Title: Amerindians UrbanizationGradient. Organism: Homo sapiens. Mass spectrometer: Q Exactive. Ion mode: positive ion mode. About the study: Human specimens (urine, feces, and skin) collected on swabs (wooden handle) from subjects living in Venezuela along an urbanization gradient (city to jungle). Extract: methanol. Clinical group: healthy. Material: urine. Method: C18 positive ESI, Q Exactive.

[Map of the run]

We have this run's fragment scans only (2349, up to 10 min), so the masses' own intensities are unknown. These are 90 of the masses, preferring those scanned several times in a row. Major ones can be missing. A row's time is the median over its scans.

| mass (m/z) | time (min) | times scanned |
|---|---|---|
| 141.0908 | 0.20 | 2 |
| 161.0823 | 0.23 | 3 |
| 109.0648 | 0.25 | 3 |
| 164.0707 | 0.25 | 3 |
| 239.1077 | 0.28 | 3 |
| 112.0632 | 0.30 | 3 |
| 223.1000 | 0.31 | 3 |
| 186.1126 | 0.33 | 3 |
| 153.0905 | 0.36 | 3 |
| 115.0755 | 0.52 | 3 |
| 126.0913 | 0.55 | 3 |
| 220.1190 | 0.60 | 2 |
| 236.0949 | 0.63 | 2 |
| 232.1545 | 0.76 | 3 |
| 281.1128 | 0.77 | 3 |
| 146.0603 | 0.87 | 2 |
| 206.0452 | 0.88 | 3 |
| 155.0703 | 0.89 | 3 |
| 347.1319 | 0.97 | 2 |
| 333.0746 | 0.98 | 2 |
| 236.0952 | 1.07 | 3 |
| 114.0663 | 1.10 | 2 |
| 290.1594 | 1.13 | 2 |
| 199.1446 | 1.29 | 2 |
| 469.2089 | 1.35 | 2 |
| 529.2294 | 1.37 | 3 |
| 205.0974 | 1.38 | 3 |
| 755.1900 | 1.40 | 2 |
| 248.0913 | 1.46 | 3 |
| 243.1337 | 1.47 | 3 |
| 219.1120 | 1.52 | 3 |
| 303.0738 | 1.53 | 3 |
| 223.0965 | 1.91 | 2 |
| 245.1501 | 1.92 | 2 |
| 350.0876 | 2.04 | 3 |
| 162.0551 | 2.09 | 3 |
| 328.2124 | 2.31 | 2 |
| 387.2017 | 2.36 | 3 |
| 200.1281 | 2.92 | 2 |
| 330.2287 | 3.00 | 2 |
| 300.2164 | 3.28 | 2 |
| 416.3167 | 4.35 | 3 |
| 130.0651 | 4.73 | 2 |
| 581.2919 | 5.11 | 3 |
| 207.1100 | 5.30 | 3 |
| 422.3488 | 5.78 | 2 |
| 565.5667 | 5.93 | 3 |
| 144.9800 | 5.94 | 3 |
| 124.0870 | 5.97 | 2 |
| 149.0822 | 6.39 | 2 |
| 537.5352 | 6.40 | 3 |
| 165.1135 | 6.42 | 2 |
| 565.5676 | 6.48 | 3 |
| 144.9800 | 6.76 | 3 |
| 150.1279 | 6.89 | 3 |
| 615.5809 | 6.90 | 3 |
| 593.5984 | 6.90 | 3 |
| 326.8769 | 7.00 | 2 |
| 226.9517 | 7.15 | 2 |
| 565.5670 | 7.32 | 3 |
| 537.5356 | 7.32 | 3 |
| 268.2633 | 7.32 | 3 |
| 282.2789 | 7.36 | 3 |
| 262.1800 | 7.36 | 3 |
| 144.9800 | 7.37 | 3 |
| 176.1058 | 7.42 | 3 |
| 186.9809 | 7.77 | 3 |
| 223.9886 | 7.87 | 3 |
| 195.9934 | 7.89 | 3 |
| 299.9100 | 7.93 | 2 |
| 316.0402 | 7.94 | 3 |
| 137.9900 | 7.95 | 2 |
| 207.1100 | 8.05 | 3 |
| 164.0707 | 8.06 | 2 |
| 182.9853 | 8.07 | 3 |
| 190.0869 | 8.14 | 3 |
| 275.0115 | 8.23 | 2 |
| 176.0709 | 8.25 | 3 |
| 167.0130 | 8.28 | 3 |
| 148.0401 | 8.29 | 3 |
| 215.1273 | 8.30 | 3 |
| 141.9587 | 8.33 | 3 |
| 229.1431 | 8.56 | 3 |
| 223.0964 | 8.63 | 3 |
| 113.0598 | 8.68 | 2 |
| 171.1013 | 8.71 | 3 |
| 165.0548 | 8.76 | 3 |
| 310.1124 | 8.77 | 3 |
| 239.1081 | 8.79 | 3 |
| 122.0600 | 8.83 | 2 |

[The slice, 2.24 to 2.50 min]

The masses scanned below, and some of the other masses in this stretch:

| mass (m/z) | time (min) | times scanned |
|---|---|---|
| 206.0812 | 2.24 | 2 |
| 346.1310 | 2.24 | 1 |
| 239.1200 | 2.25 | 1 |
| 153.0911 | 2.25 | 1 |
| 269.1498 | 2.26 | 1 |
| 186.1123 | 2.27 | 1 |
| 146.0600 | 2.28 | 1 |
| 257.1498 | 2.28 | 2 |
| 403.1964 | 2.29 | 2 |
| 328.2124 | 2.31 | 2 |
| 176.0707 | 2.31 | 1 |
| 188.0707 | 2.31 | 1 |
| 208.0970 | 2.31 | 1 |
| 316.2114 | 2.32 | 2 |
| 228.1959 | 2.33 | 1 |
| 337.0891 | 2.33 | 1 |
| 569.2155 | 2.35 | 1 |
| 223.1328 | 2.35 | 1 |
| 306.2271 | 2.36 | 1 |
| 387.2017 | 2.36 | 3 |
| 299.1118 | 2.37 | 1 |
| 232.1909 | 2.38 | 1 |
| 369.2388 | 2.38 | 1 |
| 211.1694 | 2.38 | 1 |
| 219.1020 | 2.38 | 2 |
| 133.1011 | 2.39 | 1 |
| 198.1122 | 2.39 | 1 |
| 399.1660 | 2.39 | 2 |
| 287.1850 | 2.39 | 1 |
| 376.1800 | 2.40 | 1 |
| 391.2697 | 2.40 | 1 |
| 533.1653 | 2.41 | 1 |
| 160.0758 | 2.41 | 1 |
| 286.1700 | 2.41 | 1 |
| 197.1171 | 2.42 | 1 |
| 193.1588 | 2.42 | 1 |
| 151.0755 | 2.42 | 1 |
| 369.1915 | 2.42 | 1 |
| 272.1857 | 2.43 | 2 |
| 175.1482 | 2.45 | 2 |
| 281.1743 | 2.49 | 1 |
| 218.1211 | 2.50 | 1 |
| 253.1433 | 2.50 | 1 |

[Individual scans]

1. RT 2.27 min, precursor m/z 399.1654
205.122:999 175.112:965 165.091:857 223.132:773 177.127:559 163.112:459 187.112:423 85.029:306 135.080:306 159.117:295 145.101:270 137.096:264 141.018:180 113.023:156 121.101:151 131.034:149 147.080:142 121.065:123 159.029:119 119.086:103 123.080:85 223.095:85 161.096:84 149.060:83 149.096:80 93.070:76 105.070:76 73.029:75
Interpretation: Best ion formula, uncertain: C19H27O9+. (p = 0.52).
Peak assignments: 73.029 = C3H5O2+; 85.029 = C4H5O2+; 93.070 = C7H9+; 105.070 = C8H9+; 113.023 = C5H5O3+; 119.086 = C9H11+; 121.065 = C8H9O+; 121.101 = C9H13+; 123.080 = C8H11O+; 131.034 = C5H7O4+; 135.080 = C9H11O+; 137.096 = C9H13O+; 141.018 = C6H5O4+; 145.101 = C11H13+; 147.080 = C10H11O+; 149.060 = C9H9O2+; 149.096 = C10H13O+; 159.029 = C6H7O5+; 159.117 = C12H15+; 161.096 = C11H13O+; 163.112 = C11H15O+; 165.091 = C10H13O2+; 175.112 = C12H15O+; 177.127 = C12H17O+; 187.112 = C13H15O+; 205.122 = C13H17O2+; 223.132 = C13H19O3+

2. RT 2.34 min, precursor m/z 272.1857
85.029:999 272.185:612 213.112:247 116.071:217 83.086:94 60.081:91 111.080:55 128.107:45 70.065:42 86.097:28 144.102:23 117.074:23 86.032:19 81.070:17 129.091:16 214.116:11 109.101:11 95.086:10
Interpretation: CAR 7:1, C14H25NO4, [M+H]+; acylcarnitine by its class-specific fragments.
Peak assignments: 60.081 = C3H10N+; 70.065 = C4H8N+; 83.086 = C6H11+; 85.029 = C4H5O2+; 111.080 = C7H11O+; 116.071 = C5H10NO2+; 128.107 = C7H14NO+; 213.112 = C11H17O4+ loss of C3H9N; 272.185 = C14H26NO4+ precursor

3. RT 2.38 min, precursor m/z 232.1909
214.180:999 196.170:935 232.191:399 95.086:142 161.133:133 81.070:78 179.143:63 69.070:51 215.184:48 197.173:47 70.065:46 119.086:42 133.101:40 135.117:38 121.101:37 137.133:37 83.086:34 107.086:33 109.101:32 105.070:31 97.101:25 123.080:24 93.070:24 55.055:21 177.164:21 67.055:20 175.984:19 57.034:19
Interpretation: Likely formula C12H25NO3 ([M+H]+, ion C12H26NO3+). (p = 0.82).
Peak assignments: 69.070 = C5H9+; 70.065 = C4H8N+; 81.070 = C6H9+; 95.086 = C7H11+; 119.086 = C9H11+; 161.133 = C12H17+; 179.143 = C12H19O+ loss of 2 H2O + NH3; 196.170 = C12H22NO+ loss of 2 H2O; 214.180 = C12H24NO2+ loss of H2O; 232.191 = C12H26NO3+ precursor

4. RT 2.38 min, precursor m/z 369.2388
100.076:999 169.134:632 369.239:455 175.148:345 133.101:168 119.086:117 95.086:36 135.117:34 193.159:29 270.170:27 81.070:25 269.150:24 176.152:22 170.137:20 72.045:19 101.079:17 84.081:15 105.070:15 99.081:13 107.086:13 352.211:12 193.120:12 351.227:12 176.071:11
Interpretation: Best ion formula, uncertain: C19H33N2O5+. (p = 0.90).
Peak assignments: 100.076 = C5H10NO+; 119.086 = C9H11+; 133.101 = C10H13+; 169.134 = C9H17N2O+; 175.148 = C13H19+; 369.239 = C19H33N2O5+ precursor

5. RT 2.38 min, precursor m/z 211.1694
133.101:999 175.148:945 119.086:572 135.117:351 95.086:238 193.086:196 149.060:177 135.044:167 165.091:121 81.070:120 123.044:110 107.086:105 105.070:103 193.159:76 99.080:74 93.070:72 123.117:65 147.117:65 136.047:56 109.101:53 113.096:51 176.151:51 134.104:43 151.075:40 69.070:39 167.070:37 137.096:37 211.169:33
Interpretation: Likely formula C13H22O2 ([M+H]+, ion C13H23O2+). (p = 0.92).
Peak assignments: 81.070 = C6H9+; 93.070 = C7H9+; 95.086 = C7H11+; 99.080 = C6H11O+; 105.070 = C8H9+; 107.086 = C8H11+; 109.101 = C8H13+; 113.096 = C7H13O+ loss of C6H10O; 123.117 = C9H15+ loss of C4H8O2; 133.101 = C10H13+; 135.117 = C10H15+ loss of C3H8O2; 147.117 = C11H15+; 175.148 = C13H19+ loss of 2 H2O; 193.159 = C13H21O+ loss of H2O; 211.169 = C13H23O2+ precursor

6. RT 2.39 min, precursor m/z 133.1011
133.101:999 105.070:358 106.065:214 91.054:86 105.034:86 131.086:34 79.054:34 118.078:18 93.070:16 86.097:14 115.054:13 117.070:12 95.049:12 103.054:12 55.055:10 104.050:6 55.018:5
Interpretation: Composition C10H13+; not identified further. (p = 1.00).
Peak assignments: 79.054 = C6H7+ loss of C4H6; 91.054 = C7H7+ loss of C3H6; 93.070 = C7H9+ loss of C3H4; 105.070 = C8H9+ loss of C2H4; 133.101 = C10H13+ precursor

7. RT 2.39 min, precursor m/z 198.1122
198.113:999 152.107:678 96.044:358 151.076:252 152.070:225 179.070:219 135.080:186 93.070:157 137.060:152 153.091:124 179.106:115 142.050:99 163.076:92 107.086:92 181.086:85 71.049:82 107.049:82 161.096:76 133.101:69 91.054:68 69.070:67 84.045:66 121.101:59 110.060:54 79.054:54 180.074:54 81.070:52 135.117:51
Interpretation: Composition C10H16NO3+; not identified further. (p = 1.00).
Peak assignments: 69.070 = C5H9+; 71.049 = C4H7O+; 79.054 = C6H7+; 81.070 = C6H9+; 84.045 = C4H6NO+; 91.054 = C7H7+; 93.070 = C7H9+; 96.044 = C5H6NO+; 107.049 = C7H7O+ loss of C3H9NO2; 107.086 = C8H11+ loss of C2H5NO3; 110.060 = C6H8NO+ loss of C4H8O2; 121.101 = C9H13+ loss of CH3NO3; 135.080 = C9H11O+ loss of CH5NO2; 137.060 = C8H9O2+ loss of C2H7NO; 142.050 = C6H8NO3+ loss of C4H8; 151.076 = C9H11O2+ loss of CH5NO; 152.070 = C8H10NO2+ loss of C2H6O; 152.107 = C9H14NO+ loss of CH2O2; 153.091 = C9H13O2+ loss of CH3NO; 163.076 = C10H11O2+ loss of H2O + NH3; 181.086 = C10H13O3+ loss of NH3; 198.113 = C10H16NO3+ precursor

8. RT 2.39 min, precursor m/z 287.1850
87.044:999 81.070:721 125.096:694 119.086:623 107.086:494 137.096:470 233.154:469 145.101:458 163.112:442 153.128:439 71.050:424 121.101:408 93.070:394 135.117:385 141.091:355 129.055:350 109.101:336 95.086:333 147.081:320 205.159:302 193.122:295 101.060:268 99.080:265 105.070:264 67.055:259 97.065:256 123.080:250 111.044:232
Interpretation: Precursor loses 3 H2O to 233.154. Low-mass fragments fit 153.128 C10H17O+, 141.091 C8H13O2+, 137.096 C9H13O+, 135.117 C10H15+, 129.055 C6H9O3+, 125.096 C8H13O+, 123.080 C8H11O+, 121.101 C9H13+, 111.044 C6H7O2+, 109.101 C8H13+, 107.086 C8H11+, 101.060 C5H9O2+, 99.080 C6H11O+, 97.065 C6H9O+, 95.086 C7H11+, 93.070 C7H9+, 87.044 C4H7O2+, 81.070 C6H9+, 71.050 C4H7O+, 67.055 C5H7+.

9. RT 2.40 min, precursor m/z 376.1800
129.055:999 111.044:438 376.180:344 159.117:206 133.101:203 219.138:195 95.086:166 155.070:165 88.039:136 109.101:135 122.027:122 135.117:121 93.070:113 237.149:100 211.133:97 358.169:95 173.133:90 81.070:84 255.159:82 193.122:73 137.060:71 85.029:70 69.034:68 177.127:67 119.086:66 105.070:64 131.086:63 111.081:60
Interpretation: Best ion formula, uncertain: C17H30NO6S+. (p = 0.78).
Peak assignments: 69.034 = C4H5O+; 81.070 = C6H9+; 85.029 = C4H5O2+; 88.039 = C3H6NO2+; 93.070 = C7H9+; 95.086 = C7H11+; 105.070 = C8H9+; 109.101 = C8H13+; 111.044 = C6H7O2+; 111.081 = C7H11O+; 119.086 = C9H11+; 122.027 = C3H8NO2S+; 129.055 = C6H9O3+; 131.086 = C10H11+; 133.101 = C10H13+; 135.117 = C10H15+; 137.060 = C8H9O2+; 155.070 = C8H11O3+; 159.117 = C12H15+; 173.133 = C13H17+; 177.127 = C12H17O+; 193.122 = C12H17O2+; 211.133 = C12H19O3+; 219.138 = C14H19O2+; 237.149 = C14H21O3+; 255.159 = C14H23O4+; 358.169 = C17H28NO5S+ loss of H2O; 376.180 = C17H30NO6S+ precursor

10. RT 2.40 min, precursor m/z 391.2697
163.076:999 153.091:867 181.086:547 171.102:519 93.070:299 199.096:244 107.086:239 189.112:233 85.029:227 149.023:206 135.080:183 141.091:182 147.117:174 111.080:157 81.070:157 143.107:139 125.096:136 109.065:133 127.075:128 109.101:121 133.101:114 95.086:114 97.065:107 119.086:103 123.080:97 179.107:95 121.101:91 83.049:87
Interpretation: Formula candidates: C20H39O7+, score 0.77. Top candidate: [M+H]+ of C20H38O7. Assuming C20H39O7+: fragments: 199.096 C10H15O4+, 189.112 C9H17O4+, 181.086 C10H13O3+, 179.107 C11H15O2+, 171.102 C9H15O3+, 163.076 C10H11O2+, 153.091 C9H13O2+, 149.023 C8H5O3+, 147.117 C11H15+, 143.107 C8H15O2+, 141.091 C8H13O2+, 135.080 C9H11O+, 133.101 C10H13+, 127.075 C7H11O2+, 125.096 C8H13O+, 123.080 C8H11O+, 121.101 C9H13+, 119.086 C9H11+, 111.080 C7H11O+, 109.101 C8H13+, 109.065 C7H9O+, 107.086 C8H11+, 97.065 C6H9O+, 95.086 C7H11+, 93.070 C7H9+, 85.029 C4H5O2+, 83.049 C5H7O+, 81.070 C6H9+.

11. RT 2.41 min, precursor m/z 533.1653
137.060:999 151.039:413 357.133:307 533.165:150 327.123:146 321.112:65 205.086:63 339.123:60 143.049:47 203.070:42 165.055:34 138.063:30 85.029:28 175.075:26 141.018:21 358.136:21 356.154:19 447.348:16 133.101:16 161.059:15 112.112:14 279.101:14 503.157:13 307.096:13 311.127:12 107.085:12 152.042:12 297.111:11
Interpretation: Likely formula C26H28O12 ([M+H]+, ion C26H29O12+). (p = 0.74).
Peak assignments: 137.060 = C8H9O2+; 143.049 = C10H7O+; 151.039 = C8H7O3+; 203.070 = C12H11O3+; 205.086 = C12H13O3+; 321.112 = C20H17O4+; 327.123 = C19H19O5+; 339.123 = C20H19O5+; 357.133 = C20H21O6+; 533.165 = C26H29O12+ precursor

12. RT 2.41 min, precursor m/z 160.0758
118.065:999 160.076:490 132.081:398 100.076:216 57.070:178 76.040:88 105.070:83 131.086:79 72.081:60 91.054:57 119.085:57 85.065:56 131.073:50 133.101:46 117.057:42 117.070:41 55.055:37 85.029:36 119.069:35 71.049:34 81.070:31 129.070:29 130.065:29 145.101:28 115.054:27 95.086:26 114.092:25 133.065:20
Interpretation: Composition C10H10NO+; not identified further. (p = 1.00). Class: Indoles and derivatives. Possibly formed in the source.
Peak assignments: 91.054 = C7H7+ loss of C3H3NO; 105.070 = C8H9+ loss of C2HNO; 117.070 = C9H9+ loss of HNCO; 118.065 = C8H8N+ loss of C2H2O; 132.081 = C9H10N+ loss of CO; 160.076 = C10H10NO+ precursor

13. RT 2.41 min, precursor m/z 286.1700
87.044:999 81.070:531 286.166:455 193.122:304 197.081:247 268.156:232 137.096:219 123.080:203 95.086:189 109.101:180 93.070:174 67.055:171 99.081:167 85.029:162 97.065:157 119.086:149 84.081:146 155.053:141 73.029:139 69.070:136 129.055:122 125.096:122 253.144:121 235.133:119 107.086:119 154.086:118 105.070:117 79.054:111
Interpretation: Low-mass fragments fit 137.096 C9H13O+, 125.096 C8H13O+, 123.080 C8H11O+, 119.086 C9H11+, 109.101 C8H13+, 107.086 C8H11+, 105.070 C8H9+, 99.081 C6H11O+, 97.065 C6H9O+, 95.086 C7H11+, 93.070 C7H9+, 85.029 C4H5O2+, 84.081 C5H10N+, 81.070 C6H9+, 79.054 C6H7+, 73.029 C3H5O2+, 69.070 C5H9+, 67.055 C5H7+.

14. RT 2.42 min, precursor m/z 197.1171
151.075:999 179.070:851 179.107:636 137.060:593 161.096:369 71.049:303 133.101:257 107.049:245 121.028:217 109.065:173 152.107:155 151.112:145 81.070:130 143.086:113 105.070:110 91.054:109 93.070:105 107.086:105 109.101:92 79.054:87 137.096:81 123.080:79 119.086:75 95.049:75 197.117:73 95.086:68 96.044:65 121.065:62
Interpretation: Likely formula C11H16O3 ([M+H]+, ion C11H17O3+). (p = 0.91).
Peak assignments: 71.049 = C4H7O+; 79.054 = C6H7+; 81.070 = C6H9+; 91.054 = C7H7+; 93.070 = C7H9+; 95.049 = C6H7O+; 95.086 = C7H11+; 105.070 = C8H9+ loss of C3H8O3; 107.049 = C7H7O+ loss of C4H10O2; 107.086 = C8H11+ loss of C3H6O3; 109.065 = C7H9O+ loss of C4H8O2; 109.101 = C8H13+ loss of C3H4O3; 119.086 = C9H11+ loss of C2H6O3; 121.065 = C8H9O+ loss of C3H8O2; 123.080 = C8H11O+ loss of C3H6O2; 133.101 = C10H13+ loss of CH2O2 + H2O; 137.060 = C8H9O2+ loss of C3H8O; 137.096 = C9H13O+ loss of C2H4O2; 143.086 = C11H11+ loss of 3 H2O; 151.075 = C9H11O2+ loss of C2H6O; 151.112 = C10H15O+ loss of CH2O2; 161.096 = C11H13O+ loss of 2 H2O; 179.107 = C11H15O2+ loss of H2O; 197.117 = C11H17O3+ precursor
Possible structures for C11H16O3 [M+H]+ (probability): 18% Loliolide, CC1(C)CC(O)CC2(C)OC(=O)C=C12; 3% Aspergone C, CCCC1=CC(=CCC(C)O)OC1=O; 79% other

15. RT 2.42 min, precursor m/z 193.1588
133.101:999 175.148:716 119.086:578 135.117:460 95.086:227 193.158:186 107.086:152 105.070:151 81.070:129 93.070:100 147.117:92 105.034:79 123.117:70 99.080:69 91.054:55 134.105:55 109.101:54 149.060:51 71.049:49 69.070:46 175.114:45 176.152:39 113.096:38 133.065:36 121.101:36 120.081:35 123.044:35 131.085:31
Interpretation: Elutes with scan 5, and together they fit one molecule, C13H22O2, as [M+H]+ there and [M+H-H2O]+ here. So this ion is probably C13H21O+.
Peak assignments: 69.070 = C5H9+; 71.049 = C4H7O+; 81.070 = C6H9+; 91.054 = C7H7+; 93.070 = C7H9+; 95.086 = C7H11+ loss of C6H10O; 99.080 = C6H11O+ loss of C7H10; 105.070 = C8H9+ loss of C5H12O; 107.086 = C8H11+ loss of C5H10O; 109.101 = C8H13+ loss of C5H8O; 119.086 = C9H11+ loss of C4H10O; 123.117 = C9H15+ loss of C4H6O; 133.101 = C10H13+ loss of C3H8O; 135.117 = C10H15+ loss of C3H6O; 147.117 = C11H15+ loss of C2H6O; 175.148 = C13H19+ loss of H2O; 193.158 = C13H21O+ precursor

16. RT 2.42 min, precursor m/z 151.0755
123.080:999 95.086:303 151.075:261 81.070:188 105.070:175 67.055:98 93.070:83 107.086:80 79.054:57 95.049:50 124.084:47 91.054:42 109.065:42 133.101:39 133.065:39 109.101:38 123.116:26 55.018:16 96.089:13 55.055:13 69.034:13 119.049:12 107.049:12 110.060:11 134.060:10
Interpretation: Composition C9H11O2+; not identified further. (p = 1.00).
Peak assignments: 67.055 = C5H7+ loss of C4H4O2; 79.054 = C6H7+ loss of C3H4O2; 81.070 = C6H9+ loss of C3H2O2; 91.054 = C7H7+ loss of C2H4O2; 93.070 = C7H9+ loss of C2H2O2; 95.049 = C6H7O+ loss of C3H4O; 95.086 = C7H11+ loss of C2O2; 105.070 = C8H9+ loss of CH2O2; 107.086 = C8H11+ loss of CO2; 109.065 = C7H9O+ loss of C2H2O; 123.080 = C8H11O+ loss of CO; 151.075 = C9H11O2+ precursor

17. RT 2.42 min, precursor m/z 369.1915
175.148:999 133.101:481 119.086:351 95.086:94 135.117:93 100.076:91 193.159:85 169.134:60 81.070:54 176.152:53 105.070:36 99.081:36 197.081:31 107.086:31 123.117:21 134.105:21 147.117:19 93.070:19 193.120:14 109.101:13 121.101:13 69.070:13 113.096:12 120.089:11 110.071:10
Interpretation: Best ion formula, uncertain: C19H29O7+. (p = 0.76).
Peak assignments: 81.070 = C6H9+; 95.086 = C7H11+; 119.086 = C9H11+; 133.101 = C10H13+; 135.117 = C10H15+; 175.148 = C13H19+; 193.159 = C13H21O+

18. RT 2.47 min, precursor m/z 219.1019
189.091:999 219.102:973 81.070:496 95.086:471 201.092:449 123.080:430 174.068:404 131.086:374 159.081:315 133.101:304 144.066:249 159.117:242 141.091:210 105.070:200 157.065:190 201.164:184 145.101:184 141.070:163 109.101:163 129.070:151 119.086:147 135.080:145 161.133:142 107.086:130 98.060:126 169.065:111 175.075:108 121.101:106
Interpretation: Composition C13H15O3+; not identified further. (p = 1.00).
Peak assignments: 81.070 = C6H9+; 95.086 = C7H11+; 105.070 = C8H9+; 107.086 = C8H11+; 119.086 = C9H11+; 121.101 = C9H13+ loss of C4H2O3; 123.080 = C8H11O+ loss of C5H4O2; 129.070 = C10H9+ loss of C3H6O3; 131.086 = C10H11+ loss of C3H4O3; 133.101 = C10H13+ loss of C3H2O3; 135.080 = C9H11O+ loss of C4H4O2; 141.070 = C11H9+ loss of C2H6O3; 145.101 = C11H13+ loss of C2H2O3; 157.065 = C11H9O+ loss of C2H6O2; 159.081 = C11H11O+ loss of C2H4O2; 169.065 = C12H9O+; 174.068 = C11H10O2+•; 175.075 = C11H11O2+ loss of C2H4O; 189.091 = C12H13O2+ loss of CH2O; 201.092 = C13H13O2+ loss of H2O; 219.102 = C13H15O3+ precursor

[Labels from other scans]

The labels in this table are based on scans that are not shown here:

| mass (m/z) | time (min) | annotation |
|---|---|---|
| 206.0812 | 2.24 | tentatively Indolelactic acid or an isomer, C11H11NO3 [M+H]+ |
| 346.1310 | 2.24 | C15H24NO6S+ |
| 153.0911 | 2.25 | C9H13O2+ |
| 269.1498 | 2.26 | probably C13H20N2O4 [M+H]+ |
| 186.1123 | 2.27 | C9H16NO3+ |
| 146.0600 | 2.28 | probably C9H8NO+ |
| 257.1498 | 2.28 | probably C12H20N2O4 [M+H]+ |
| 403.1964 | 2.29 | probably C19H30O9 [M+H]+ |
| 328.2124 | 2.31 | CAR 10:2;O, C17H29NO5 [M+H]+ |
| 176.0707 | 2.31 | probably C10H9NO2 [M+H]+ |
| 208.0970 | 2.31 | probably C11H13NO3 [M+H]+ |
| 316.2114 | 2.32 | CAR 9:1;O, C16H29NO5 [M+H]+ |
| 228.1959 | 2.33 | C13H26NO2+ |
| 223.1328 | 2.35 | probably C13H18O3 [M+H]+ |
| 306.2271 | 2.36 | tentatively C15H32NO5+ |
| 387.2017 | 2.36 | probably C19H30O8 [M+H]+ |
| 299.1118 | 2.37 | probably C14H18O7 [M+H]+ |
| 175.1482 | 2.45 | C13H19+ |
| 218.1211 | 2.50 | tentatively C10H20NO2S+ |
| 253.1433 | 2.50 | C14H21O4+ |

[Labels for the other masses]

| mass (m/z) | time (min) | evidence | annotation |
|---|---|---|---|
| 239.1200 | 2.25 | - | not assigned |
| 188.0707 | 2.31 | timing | probably [M+H-H2O]+ of the molecule that gives 206.0812 (tentatively Indolelactic acid or an isomer) |
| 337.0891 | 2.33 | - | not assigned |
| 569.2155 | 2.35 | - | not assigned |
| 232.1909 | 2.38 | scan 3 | probably C12H25NO3 [M+H]+ |
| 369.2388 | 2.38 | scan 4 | tentatively C19H33N2O5+ |
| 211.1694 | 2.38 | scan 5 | probably C13H22O2 [M+H]+ |
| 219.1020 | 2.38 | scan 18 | C13H15O3+ |
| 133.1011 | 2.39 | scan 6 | C10H13+ |
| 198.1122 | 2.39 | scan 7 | C10H16NO3+ |
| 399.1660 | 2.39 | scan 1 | tentatively C19H27O9+ |
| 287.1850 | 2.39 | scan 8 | not assigned |
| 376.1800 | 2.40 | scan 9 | tentatively C17H30NO6S+ |
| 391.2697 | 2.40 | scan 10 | not assigned |
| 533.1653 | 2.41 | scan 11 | probably C26H28O12 [M+H]+ |
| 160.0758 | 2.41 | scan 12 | C10H10NO+ |
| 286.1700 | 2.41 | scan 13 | not assigned |
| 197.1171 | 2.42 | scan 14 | probably C11H16O3 [M+H]+ |
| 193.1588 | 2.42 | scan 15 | C13H21O+ |
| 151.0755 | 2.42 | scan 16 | C9H11O2+ |
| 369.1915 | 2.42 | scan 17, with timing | probably [M+H-H2O]+ of the molecule that gives 387.2017 (C19H30O8) |
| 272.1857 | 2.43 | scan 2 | CAR 7:1, C14H25NO4 [M+H]+ |
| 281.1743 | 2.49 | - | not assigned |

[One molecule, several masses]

- At 2.24 min, 2 masses probably come from one molecule, tentatively Indolelactic acid or an isomer (C11H11NO3): 206.0812 [M+H]+ and 188.0707 [M+H-H2O]+.
- At 2.36 min, 2 masses probably come from one molecule, C19H30O8: 387.2017 [M+H]+ and 369.1915 [M+H-H2O]+.